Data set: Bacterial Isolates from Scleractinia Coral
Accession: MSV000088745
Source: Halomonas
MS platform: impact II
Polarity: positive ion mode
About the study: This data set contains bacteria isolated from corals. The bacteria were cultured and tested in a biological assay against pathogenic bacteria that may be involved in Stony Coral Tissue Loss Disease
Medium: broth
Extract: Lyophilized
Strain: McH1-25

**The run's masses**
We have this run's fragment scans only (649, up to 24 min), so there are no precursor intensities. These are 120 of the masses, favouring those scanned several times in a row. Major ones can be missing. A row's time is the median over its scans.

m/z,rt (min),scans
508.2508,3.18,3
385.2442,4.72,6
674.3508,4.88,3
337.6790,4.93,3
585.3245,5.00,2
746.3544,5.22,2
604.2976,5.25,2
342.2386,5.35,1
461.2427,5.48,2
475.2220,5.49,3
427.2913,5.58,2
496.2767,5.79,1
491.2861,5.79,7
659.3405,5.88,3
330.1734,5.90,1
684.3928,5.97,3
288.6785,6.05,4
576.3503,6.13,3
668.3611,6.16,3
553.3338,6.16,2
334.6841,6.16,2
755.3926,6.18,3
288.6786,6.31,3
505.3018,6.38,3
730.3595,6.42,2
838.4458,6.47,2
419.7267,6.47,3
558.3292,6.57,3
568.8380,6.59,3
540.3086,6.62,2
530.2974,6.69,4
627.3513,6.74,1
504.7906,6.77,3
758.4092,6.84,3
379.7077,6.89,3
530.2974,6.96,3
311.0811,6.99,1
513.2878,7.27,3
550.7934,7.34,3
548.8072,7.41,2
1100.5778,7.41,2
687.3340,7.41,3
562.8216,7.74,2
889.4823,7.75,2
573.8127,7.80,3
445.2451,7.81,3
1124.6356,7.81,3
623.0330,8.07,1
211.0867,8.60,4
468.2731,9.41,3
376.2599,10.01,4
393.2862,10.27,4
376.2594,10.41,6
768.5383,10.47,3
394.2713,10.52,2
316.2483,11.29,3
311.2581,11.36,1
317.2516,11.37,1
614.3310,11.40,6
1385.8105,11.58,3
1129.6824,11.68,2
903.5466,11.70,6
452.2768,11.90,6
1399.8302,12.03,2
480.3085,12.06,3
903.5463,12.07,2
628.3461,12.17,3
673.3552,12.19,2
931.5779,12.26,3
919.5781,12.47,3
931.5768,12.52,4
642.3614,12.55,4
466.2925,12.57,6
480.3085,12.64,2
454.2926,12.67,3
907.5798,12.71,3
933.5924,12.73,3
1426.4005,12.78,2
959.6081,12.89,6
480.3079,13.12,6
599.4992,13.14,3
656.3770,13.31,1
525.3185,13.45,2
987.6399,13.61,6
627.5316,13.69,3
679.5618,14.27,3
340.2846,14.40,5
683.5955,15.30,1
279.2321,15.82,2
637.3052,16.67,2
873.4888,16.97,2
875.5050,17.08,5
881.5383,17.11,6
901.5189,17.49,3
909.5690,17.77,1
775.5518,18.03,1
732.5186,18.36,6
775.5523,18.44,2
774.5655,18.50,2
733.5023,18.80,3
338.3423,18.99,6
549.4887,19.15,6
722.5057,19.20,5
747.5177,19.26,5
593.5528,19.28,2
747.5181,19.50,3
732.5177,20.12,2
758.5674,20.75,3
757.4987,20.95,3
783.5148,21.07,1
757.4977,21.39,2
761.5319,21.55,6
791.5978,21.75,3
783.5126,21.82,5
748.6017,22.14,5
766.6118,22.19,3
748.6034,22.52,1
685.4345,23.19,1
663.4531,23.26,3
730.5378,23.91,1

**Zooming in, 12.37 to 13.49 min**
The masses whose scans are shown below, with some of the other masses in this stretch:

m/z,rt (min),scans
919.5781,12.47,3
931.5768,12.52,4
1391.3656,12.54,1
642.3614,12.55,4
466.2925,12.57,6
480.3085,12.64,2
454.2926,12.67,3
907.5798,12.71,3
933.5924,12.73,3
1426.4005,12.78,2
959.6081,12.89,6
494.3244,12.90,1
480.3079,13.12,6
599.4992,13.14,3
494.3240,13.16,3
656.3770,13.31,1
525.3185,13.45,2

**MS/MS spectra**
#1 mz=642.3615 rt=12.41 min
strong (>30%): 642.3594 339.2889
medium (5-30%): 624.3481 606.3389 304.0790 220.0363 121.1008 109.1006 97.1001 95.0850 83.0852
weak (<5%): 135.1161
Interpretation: Formula only (level 4): C29H56NO12P, [M+H]+.
Annotated peaks:
- 642.3594 precursor
- 624.3481 C29H55NO11P+ (H2O lost)
- 606.3389 C29H53NO10P+ (2 H2O lost)
- 339.2889 C21H39O3+
- 304.0790 C8H19NO9P+
- 220.0363 C7H11NO5P+
- 135.1161 C10H15+
- 121.1008 C9H13+
- 109.1006 C8H13+
- 97.1001 C7H13+
- 95.0850 C7H11+
- 83.0852 C6H11+

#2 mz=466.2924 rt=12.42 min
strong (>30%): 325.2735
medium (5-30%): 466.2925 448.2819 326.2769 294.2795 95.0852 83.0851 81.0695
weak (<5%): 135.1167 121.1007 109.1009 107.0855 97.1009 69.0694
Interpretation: LPE 17:1, C22H44NO7P, [M+H]+; lysophosphatidylethanolamine by its class-specific fragments.
Annotated peaks:
- 466.2925 precursor
- 448.2819 C22H43NO6P+ (H2O lost)
- 325.2735 C20H37O3+
- 294.2795 C19H36NO+
- 97.1009 C7H13+
- 95.0852 C7H11+
- 83.0851 C6H11+
- 81.0695 C6H9+

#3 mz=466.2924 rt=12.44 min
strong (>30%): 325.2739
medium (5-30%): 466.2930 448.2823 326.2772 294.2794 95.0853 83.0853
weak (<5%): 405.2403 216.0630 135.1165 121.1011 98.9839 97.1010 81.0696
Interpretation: Level 3: LPE 17:1 | C22H44NO7P | [M+H]+. Double-bond position and branching are not determined.
Annotated peaks:
- 466.2930 precursor
- 448.2823 C22H43NO6P+ (H2O lost)
- 405.2403 C20H38O6P+ (C2H7NO lost)
- 325.2739 C20H37O3+
- 294.2794 C19H36NO+
- 216.0630 C5H15NO6P+
- 98.9839 H4O4P+
- 97.1010 C7H13+
- 95.0853 C7H11+
- 83.0853 C6H11+
- 81.0696 C6H9+

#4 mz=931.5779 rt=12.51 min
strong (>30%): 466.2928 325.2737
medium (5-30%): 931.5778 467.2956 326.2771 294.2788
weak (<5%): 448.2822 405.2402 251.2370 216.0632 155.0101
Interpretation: Comes out with scan 2, and the two masses fit one molecule, C22H44NO7P, as [M+H]+ there and [2M+H]+ here. That would make the ion C44H89N2O14P2+.
Annotated peaks:
- 931.5778 precursor
- 325.2737 C20H37O3+
- 294.2788 C19H36NO+
- 216.0632 C5H15NO6P+

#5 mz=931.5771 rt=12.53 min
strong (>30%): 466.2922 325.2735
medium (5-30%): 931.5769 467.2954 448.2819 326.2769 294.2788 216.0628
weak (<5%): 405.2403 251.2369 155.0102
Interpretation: Appears at about the same time as scan 2, and the two masses fit one molecule, C22H44NO7P, as [M+H]+ there and [2M+H]+ here. That would make the ion C44H89N2O14P2+.
Annotated peaks:
- 931.5769 precursor
- 466.2922 C22H45NO7P+
- 325.2735 C20H37O3+
- 294.2788 C19H36NO+
- 216.0628 C5H15NO6P+

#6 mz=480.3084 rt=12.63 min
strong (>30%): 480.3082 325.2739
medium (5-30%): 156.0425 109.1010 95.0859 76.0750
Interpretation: Likely formula C23H46NO7P ([M+H]+, ion C23H47NO7P+). (p = 0.98). Likely class: Glycerophospholipids.
Possible structures for C23H46NO7P [M+H]+ (probability):
- CCCCCCCC=CCCCCCCCC(=O)OCC(O)COP(=O)(O)OCCNC (in silico) (0.13)
- not listed (0.87)
Annotated peaks:
- 480.3082 precursor
- 325.2739 C20H37O3+
- 156.0425 C3H11NO4P+
- 109.1010 C8H13+
- 95.0859 C7H11+
- 76.0750 C3H10NO+

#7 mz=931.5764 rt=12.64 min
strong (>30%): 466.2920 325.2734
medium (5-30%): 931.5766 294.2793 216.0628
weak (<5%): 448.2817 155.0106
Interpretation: This mass peaks at the same time as that of scan 2, and together they fit one molecule, C22H44NO7P, as [M+H]+ there and [2M+H]+ here. The ion is then C44H89N2O14P2+.
Annotated peaks:
- 931.5766 precursor
- 466.2920 C22H45NO7P+
- 325.2734 C20H37O3+
- 294.2793 C19H36NO+
- 216.0628 C5H15NO6P+

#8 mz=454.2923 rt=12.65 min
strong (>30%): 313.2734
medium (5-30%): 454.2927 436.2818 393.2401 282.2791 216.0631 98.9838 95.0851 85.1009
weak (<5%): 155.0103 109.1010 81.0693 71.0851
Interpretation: LPE 16:0, C21H44NO7P, [M+H]+; lysophosphatidylethanolamine by its class-specific fragments.
Annotated peaks:
- 454.2927 precursor
- 436.2818 C21H43NO6P+ (H2O lost)
- 393.2401 C19H38O6P+ (C2H7NO lost)
- 313.2734 C19H37O3+
- 282.2791 C18H36NO+
- 216.0631 C5H15NO6P+
- 98.9838 H4O4P+
- 95.0851 C7H11+
- 85.1009 C6H13+
- 71.0851 C5H11+

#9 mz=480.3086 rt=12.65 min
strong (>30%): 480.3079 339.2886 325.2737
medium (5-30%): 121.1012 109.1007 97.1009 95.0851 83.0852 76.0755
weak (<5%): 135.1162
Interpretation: Level 3: LPE 18:1 | C23H46NO7P | [M+H]+.
Annotated peaks:
- 480.3079 precursor
- 339.2886 C21H39O3+
- 325.2737 C20H37O3+
- 135.1162 C10H15+
- 121.1012 C9H13+
- 109.1007 C8H13+
- 97.1009 C7H13+
- 95.0851 C7H11+
- 83.0852 C6H11+
- 76.0755 C3H10NO+

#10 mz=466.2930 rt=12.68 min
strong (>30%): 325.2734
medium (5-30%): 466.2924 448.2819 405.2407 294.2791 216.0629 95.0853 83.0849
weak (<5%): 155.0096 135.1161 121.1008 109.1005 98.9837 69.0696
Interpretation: Level 3: LPE 17:1 | C22H44NO7P | [M+H]+.
Annotated peaks:
- 466.2924 precursor
- 448.2819 C22H43NO6P+ (H2O lost)
- 405.2407 C20H38O6P+ (C2H7NO lost)
- 325.2734 C20H37O3+
- 294.2791 C19H36NO+
- 216.0629 C5H15NO6P+
- 98.9837 H4O4P+
- 95.0853 C7H11+
- 83.0849 C6H11+

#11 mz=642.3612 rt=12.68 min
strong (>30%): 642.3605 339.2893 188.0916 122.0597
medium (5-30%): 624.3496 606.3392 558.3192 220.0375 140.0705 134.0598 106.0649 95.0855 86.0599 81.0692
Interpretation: Mass differences fit H2O to 624.3496, 2 H2O to 606.3392. Low-mass fragments fit 140.0705 C7H10NO2+, 122.0597 C7H8NO+, 106.0649 C7H8N+, 95.0855 C7H11+, 86.0599 C4H8NO+, 81.0692 C6H9+.

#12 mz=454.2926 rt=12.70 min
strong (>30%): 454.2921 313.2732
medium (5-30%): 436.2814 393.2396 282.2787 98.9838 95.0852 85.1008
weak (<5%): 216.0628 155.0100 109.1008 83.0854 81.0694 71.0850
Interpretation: LPE 16:0, C21H44NO7P, [M+H]+; lysophosphatidylethanolamine by its class-specific fragments.
Annotated peaks:
- 454.2921 precursor
- 436.2814 C21H43NO6P+ (H2O lost)
- 393.2396 C19H38O6P+ (C2H7NO lost)
- 313.2732 C19H37O3+
- 282.2787 C18H36NO+
- 216.0628 C5H15NO6P+
- 98.9838 H4O4P+
- 95.0852 C7H11+
- 85.1008 C6H13+

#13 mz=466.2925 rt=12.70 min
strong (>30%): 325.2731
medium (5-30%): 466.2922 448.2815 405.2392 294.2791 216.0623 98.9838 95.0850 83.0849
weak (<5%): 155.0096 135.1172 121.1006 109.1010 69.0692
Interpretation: LPE 17:1, C22H44NO7P, [M+H]+; lysophosphatidylethanolamine by its class-specific fragments.
Annotated peaks:
- 466.2922 precursor
- 448.2815 C22H43NO6P+ (H2O lost)
- 405.2392 C20H38O6P+ (C2H7NO lost)
- 325.2731 C20H37O3+
- 294.2791 C19H36NO+
- 216.0623 C5H15NO6P+
- 121.1006 C9H13+
- 98.9838 H4O4P+
- 95.0850 C7H11+
- 83.0849 C6H11+

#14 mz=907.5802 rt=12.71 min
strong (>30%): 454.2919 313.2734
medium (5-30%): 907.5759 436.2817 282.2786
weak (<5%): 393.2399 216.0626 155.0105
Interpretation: Elutes with scan 8, and together they fit one molecule, C21H44NO7P, as [M+H]+ there and [2M+H]+ here. That would make the ion C42H89N2O14P2+.
Annotated peaks:
- 907.5759 precursor
- 454.2919 C21H45NO7P+
- 436.2817 C21H43NO6P+
- 393.2399 C19H38O6P+
- 313.2734 C19H37O3+
- 282.2786 C18H36NO+
- 216.0626 C5H15NO6P+

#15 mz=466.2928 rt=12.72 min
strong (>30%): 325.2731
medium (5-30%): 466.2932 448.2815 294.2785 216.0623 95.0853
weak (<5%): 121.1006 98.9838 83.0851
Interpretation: Lipid: LPE 17:1 (C22H44NO7P, [M+H]+). The chain is known only by its carbons and double bonds.
Annotated peaks:
- 466.2932 precursor
- 448.2815 C22H43NO6P+ (H2O lost)
- 325.2731 C20H37O3+
- 294.2785 C19H36NO+
- 216.0623 C5H15NO6P+
- 98.9838 H4O4P+
- 95.0853 C7H11+
- 83.0851 C6H11+

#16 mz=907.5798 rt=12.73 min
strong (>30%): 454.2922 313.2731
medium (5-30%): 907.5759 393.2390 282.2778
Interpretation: Appears at about the same time as scan 8, and together they fit one molecule, C21H44NO7P, as [M+H]+ there and [2M+H]+ here. The ion is then C42H89N2O14P2+.
Annotated peaks:
- 907.5759 precursor
- 454.2922 C21H45NO7P+
- 313.2731 C19H37O3+
- 282.2778 C18H36NO+

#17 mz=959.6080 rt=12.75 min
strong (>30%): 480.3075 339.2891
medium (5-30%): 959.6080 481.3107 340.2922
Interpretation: Ion formula C46H93N2O14P2+; adduct and structure open. (p = 0.97). Likely class: Glycerophospholipids.
Annotated peaks:
- 959.6080 precursor
- 480.3075 C23H47NO7P+
- 339.2891 C21H39O3+

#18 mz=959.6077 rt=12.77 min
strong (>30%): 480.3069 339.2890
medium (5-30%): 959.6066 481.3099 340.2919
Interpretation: Ion formula C46H93N2O14P2+; adduct and structure open. (p = 0.97). Likely class: Glycerophospholipids.
Annotated peaks:
- 959.6066 precursor
- 480.3069 C23H47NO7P+
- 339.2890 C21H39O3+

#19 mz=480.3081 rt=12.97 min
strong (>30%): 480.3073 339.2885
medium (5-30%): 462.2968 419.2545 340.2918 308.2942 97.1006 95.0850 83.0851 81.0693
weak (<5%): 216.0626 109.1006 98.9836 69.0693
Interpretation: Fragments are those of a lysophosphatidylethanolamine. Mass fits LPE 18:1, C23H46NO7P, as [M+H]+.
Annotated peaks:
- 480.3073 precursor
- 462.2968 C23H45NO6P+ (H2O lost)
- 419.2545 C21H40O6P+ (C2H7NO lost)
- 339.2885 C21H39O3+
- 308.2942 C20H38NO+
- 216.0626 C5H15NO6P+
- 109.1006 C8H13+
- 98.9836 H4O4P+
- 97.1006 C7H13+
- 95.0850 C7H11+
- 83.0851 C6H11+
- 81.0693 C6H9+

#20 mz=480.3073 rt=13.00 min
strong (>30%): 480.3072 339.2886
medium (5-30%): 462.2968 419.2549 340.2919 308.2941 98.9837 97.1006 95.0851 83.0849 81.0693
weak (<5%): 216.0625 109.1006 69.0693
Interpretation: Lipid: LPE 18:1 (C23H46NO7P, [M+H]+).
Annotated peaks:
- 480.3072 precursor
- 462.2968 C23H45NO6P+ (H2O lost)
- 419.2549 C21H40O6P+ (C2H7NO lost)
- 339.2886 C21H39O3+
- 308.2941 C20H38NO+
- 216.0625 C5H15NO6P+
- 109.1006 C8H13+
- 98.9837 H4O4P+
- 97.1006 C7H13+
- 95.0851 C7H11+
- 83.0849 C6H11+
- 81.0693 C6H9+

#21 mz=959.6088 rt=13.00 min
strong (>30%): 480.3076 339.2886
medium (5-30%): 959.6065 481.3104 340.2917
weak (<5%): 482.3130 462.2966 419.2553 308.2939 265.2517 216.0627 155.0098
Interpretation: Ion formula C46H93N2O14P2+; adduct and structure open. (p = 0.97). Likely class: Glycerophospholipids.
Annotated peaks:
- 959.6065 precursor
- 480.3076 C23H47NO7P+
- 462.2966 C23H45NO6P+
- 339.2886 C21H39O3+
- 308.2939 C20H38NO+
- 216.0627 C5H15NO6P+

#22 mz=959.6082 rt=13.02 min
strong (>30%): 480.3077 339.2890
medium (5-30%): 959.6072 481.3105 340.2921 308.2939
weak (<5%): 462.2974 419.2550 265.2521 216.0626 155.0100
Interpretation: Ion formula C46H93N2O14P2+; adduct and structure open. (p = 0.97). Likely class: Glycerophospholipids.
Annotated peaks:
- 959.6072 precursor
- 480.3077 C23H47NO7P+
- 339.2890 C21H39O3+
- 308.2939 C20H38NO+
- 216.0626 C5H15NO6P+

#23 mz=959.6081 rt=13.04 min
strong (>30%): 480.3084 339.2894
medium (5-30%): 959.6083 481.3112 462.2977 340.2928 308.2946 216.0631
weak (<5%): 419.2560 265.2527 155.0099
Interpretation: Ion formula C46H93N2O14P2+; adduct and structure open. (p = 0.97). Likely class: Glycerophospholipids.
Annotated peaks:
- 959.6083 precursor
- 339.2894 C21H39O3+
- 308.2946 C20H38NO+
- 216.0631 C5H15NO6P+

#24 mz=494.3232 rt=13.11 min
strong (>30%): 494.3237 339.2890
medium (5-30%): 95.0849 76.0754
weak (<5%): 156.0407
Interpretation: Best ion formula, uncertain: C24H49NO7P+. (p = 0.64). Likely class: Glycerophospholipids.
Annotated peaks:
- 494.3237 precursor
- 339.2890 C21H39O3+
- 156.0407 C3H11NO4P+
- 95.0849 C7H11+

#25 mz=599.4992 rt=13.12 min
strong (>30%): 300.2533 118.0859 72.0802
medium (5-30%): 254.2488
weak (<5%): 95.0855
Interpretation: Ion formula C34H67N2O6+; adduct and structure open. (p = 0.99). Likely class: Carboxylic acids and derivatives.
Annotated peaks:
- 300.2533 C17H34NO3+
- 118.0859 C5H12NO2+
- 72.0802 C4H10N+

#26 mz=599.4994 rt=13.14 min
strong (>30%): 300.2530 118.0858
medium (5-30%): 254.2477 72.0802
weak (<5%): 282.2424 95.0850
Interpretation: Ion formula C34H67N2O6+; adduct and structure open. (p = 0.99). Likely class: Carboxylic acids and derivatives.
Annotated peaks:
- 300.2530 C17H34NO3+
- 282.2424 C17H32NO2+
- 254.2477 C16H32NO+
- 118.0858 C5H12NO2+
- 72.0802 C4H10N+

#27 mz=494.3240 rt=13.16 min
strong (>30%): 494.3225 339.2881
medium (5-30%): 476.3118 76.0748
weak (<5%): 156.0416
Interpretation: A weak lead: LPE 19:1, C24H48NO7P, [M+H]+. A better scan would help confirm this. (p = 0.69).
Annotated peaks:
- 494.3225 precursor
- 476.3118 C24H47NO6P+ (H2O lost)
- 339.2881 C21H39O3+
- 156.0416 C3H11NO4P+
- 76.0748 C3H10NO+

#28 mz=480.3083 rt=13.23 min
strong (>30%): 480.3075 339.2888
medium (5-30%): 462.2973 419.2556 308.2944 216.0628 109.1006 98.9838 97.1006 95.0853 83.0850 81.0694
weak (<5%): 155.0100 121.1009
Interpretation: Lipid: LPE 18:1 (C23H46NO7P, [M+H]+).
Annotated peaks:
- 480.3075 precursor
- 462.2973 C23H45NO6P+ (H2O lost)
- 419.2556 C21H40O6P+ (C2H7NO lost)
- 339.2888 C21H39O3+
- 308.2944 C20H38NO+
- 216.0628 C5H15NO6P+
- 155.0100 C3H8O5P+
- 121.1009 C9H13+
- 109.1006 C8H13+
- 98.9838 H4O4P+
- 97.1006 C7H13+
- 95.0853 C7H11+
- 83.0850 C6H11+
- 81.0694 C6H9+

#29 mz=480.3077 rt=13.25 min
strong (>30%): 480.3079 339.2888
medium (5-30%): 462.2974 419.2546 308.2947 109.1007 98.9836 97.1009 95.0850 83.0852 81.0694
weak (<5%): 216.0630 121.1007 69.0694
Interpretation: Level 3: LPE 18:1 | C23H46NO7P | [M+H]+.
Annotated peaks:
- 480.3079 precursor
- 462.2974 C23H45NO6P+ (H2O lost)
- 419.2546 C21H40O6P+ (C2H7NO lost)
- 339.2888 C21H39O3+
- 308.2947 C20H38NO+
- 216.0630 C5H15NO6P+
- 121.1007 C9H13+
- 109.1007 C8H13+
- 98.9836 H4O4P+
- 97.1009 C7H13+
- 95.0850 C7H11+
- 83.0852 C6H11+
- 81.0694 C6H9+
- 69.0694 C5H9+

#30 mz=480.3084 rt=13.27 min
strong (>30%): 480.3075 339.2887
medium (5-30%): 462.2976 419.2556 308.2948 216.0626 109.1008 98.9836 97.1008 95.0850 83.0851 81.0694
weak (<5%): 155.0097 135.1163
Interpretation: [M+H]+ of LPE 18:1, C23H46NO7P (rule-based lipid annotation). Double-bond position and branching are not determined.
Annotated peaks:
- 480.3075 precursor
- 462.2976 C23H45NO6P+ (H2O lost)
- 419.2556 C21H40O6P+ (C2H7NO lost)
- 339.2887 C21H39O3+
- 308.2948 C20H38NO+
- 216.0626 C5H15NO6P+
- 155.0097 C3H8O5P+
- 135.1163 C10H15+
- 109.1008 C8H13+
- 98.9836 H4O4P+
- 97.1008 C7H13+
- 95.0850 C7H11+
- 83.0851 C6H11+
- 81.0694 C6H9+

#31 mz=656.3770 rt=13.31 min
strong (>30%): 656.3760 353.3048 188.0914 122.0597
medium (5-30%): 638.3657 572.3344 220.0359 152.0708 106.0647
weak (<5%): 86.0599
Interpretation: Mass differences fit H2O to 638.3657. Candidate ion formulas, none certain: C30H59NO12P+ 0.77; C37H54NO9+ 0.20. If right, neutral C30H58NO12P, [M+H]+. Assuming C30H59NO12P+: assigned product ions: 638.3657 C30H57NO11P+, 572.3344 C29H51NO8P+, 353.3048 C22H41O3+, 220.0359 C7H11NO5P+, 188.0914 C8H14NO4+, 152.0708 C8H10NO2+, 122.0597 C7H8NO+, 106.0647 C7H8N+, 86.0599 C4H8NO+.

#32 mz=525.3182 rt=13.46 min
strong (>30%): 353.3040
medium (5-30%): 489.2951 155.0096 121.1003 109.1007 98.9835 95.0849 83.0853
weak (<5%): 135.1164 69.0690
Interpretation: A weak lead: LPG 19:1, C25H49O9P, [M+H]+. (p = 0.62).
Annotated peaks:
- 489.2951 C25H46O7P+ (2 H2O lost)
- 353.3040 C22H41O3+
- 155.0096 C3H8O5P+
- 135.1164 C10H15+
- 121.1003 C9H13+
- 109.1007 C8H13+
- 98.9835 H4O4P+
- 95.0849 C7H11+
- 83.0853 C6H11+
- 69.0690 C5H9+

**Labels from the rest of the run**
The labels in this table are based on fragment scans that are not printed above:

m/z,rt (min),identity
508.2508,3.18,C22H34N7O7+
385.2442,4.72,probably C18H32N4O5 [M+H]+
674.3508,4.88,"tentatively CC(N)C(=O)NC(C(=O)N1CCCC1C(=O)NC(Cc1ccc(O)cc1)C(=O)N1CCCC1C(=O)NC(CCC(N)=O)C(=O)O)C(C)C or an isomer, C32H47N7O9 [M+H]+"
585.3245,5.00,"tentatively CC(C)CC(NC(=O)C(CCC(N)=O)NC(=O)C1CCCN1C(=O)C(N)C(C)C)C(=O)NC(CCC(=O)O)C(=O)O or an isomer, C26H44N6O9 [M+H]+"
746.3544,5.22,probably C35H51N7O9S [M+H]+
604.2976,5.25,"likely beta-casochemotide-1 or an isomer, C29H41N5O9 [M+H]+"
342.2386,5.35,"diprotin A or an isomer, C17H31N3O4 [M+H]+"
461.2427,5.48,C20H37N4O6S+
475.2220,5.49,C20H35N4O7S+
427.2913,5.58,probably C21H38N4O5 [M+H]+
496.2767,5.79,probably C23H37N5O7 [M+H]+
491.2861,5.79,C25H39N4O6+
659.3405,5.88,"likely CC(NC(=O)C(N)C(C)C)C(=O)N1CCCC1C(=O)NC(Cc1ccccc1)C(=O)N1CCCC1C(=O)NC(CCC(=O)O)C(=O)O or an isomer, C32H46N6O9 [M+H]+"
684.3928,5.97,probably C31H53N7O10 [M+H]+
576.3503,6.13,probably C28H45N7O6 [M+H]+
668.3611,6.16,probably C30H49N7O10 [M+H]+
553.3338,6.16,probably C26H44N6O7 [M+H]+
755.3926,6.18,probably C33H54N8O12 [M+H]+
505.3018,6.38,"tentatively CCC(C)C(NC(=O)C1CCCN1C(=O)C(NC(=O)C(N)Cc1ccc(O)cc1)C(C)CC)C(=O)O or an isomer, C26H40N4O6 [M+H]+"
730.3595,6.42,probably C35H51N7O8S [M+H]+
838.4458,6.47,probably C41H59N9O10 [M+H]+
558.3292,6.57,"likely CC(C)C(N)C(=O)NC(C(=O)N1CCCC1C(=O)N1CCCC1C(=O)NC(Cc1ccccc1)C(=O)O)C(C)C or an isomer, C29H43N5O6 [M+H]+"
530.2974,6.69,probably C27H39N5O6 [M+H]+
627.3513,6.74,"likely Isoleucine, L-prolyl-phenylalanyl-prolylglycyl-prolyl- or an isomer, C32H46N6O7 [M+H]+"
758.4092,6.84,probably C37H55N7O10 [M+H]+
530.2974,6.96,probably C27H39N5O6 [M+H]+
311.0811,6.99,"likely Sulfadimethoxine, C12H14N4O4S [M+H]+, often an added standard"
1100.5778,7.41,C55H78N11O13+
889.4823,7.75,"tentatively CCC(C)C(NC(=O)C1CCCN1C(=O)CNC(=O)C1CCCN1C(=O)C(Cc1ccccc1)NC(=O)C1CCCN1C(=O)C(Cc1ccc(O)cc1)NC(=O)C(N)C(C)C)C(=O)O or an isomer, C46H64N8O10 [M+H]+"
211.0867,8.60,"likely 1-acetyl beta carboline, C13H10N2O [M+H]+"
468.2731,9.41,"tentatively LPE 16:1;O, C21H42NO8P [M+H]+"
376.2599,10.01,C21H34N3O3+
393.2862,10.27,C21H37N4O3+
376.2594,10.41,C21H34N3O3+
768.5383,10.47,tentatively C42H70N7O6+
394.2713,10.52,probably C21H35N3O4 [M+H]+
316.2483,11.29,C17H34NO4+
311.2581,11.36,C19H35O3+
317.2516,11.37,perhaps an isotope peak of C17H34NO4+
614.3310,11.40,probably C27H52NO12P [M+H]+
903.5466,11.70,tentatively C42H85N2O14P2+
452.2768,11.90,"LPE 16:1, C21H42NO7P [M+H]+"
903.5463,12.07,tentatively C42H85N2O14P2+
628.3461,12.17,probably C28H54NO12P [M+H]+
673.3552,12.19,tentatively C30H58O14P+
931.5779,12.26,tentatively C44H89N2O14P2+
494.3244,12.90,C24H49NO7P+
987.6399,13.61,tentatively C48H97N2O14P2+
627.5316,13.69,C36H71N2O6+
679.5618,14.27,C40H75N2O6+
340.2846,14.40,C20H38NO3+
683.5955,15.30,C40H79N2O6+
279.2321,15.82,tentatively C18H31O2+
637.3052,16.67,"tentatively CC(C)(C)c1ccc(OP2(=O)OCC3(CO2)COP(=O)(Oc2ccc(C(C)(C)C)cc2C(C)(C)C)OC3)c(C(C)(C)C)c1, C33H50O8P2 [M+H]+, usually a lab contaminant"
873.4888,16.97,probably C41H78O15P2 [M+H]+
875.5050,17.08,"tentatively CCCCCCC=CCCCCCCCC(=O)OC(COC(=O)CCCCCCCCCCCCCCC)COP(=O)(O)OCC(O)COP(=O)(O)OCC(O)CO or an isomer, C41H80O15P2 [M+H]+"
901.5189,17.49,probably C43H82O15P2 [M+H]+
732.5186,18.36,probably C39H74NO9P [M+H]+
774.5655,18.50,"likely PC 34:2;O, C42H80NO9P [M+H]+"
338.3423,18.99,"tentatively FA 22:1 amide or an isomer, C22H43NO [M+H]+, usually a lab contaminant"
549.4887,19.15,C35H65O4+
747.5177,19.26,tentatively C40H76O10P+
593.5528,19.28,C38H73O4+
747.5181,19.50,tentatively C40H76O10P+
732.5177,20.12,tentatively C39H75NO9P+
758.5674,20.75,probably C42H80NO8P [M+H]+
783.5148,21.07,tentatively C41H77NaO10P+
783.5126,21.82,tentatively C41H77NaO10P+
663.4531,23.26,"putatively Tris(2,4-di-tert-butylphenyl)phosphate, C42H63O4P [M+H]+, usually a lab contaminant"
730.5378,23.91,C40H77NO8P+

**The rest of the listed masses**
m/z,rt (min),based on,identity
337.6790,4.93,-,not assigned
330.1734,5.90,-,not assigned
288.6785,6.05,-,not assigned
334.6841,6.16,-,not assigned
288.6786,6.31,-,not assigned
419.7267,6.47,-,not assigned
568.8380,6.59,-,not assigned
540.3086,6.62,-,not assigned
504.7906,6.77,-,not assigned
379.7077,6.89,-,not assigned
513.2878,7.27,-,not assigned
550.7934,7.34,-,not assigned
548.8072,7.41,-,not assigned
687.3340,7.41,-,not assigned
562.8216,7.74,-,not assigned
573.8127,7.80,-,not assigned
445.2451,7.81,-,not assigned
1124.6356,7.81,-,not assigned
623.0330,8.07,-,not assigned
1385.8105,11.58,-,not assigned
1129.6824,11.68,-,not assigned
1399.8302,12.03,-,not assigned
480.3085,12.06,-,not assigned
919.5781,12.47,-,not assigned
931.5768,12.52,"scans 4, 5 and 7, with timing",probably [2M+H]+ of the molecule that gives 466.2925 (LPE 17:1)
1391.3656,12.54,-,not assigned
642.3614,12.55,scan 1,probably C29H56NO12P [M+H]+
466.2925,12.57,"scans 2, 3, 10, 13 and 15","LPE 17:1, C22H44NO7P [M+H]+"
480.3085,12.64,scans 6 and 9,"LPE 18:1, C23H46NO7P [M+H]+"
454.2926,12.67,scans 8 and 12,"LPE 16:0, C21H44NO7P [M+H]+"
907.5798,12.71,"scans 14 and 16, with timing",probably [2M+H]+ of the molecule that gives 454.2926 (LPE 16:0)
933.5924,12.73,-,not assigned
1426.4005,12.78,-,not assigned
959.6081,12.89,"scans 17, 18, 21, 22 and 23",C46H93N2O14P2+
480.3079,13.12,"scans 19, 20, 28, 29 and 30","LPE 18:1, C23H46NO7P [M+H]+"
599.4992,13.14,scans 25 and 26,C34H67N2O6+
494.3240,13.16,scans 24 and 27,"tentatively LPE 19:1, C24H48NO7P [M+H]+"
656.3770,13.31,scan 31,not assigned
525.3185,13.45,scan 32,"tentatively LPG 19:1, C25H49O9P [M+H]+"
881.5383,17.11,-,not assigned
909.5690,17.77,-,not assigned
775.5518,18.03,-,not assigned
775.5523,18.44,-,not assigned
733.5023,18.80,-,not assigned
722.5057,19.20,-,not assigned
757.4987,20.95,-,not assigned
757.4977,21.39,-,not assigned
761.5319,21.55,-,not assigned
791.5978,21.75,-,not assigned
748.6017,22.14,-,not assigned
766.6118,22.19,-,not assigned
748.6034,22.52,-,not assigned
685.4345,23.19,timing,"probably [M+Na]+ of the molecule that gives 663.4531 (putatively Tris(2,4-di-tert-butylphenyl)phosphate), usually a lab contaminant"

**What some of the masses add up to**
- At 12.57 min, 2 masses probably come from one molecule, LPE 17:1 (C22H44NO7P): 466.2925 [M+H]+ and 931.5768 [2M+H]+.
- At 12.67 min, 2 masses probably come from one molecule, LPE 16:0 (C21H44NO7P): 454.2926 [M+H]+ and 907.5798 [2M+H]+.
- At 23.26 min, 2 masses probably come from one molecule, putatively Tris(2,4-di-tert-butylphenyl)phosphate (C42H63O4P), usually a lab contaminant: 663.4531 [M+H]+ and 685.4345 [M+Na]+.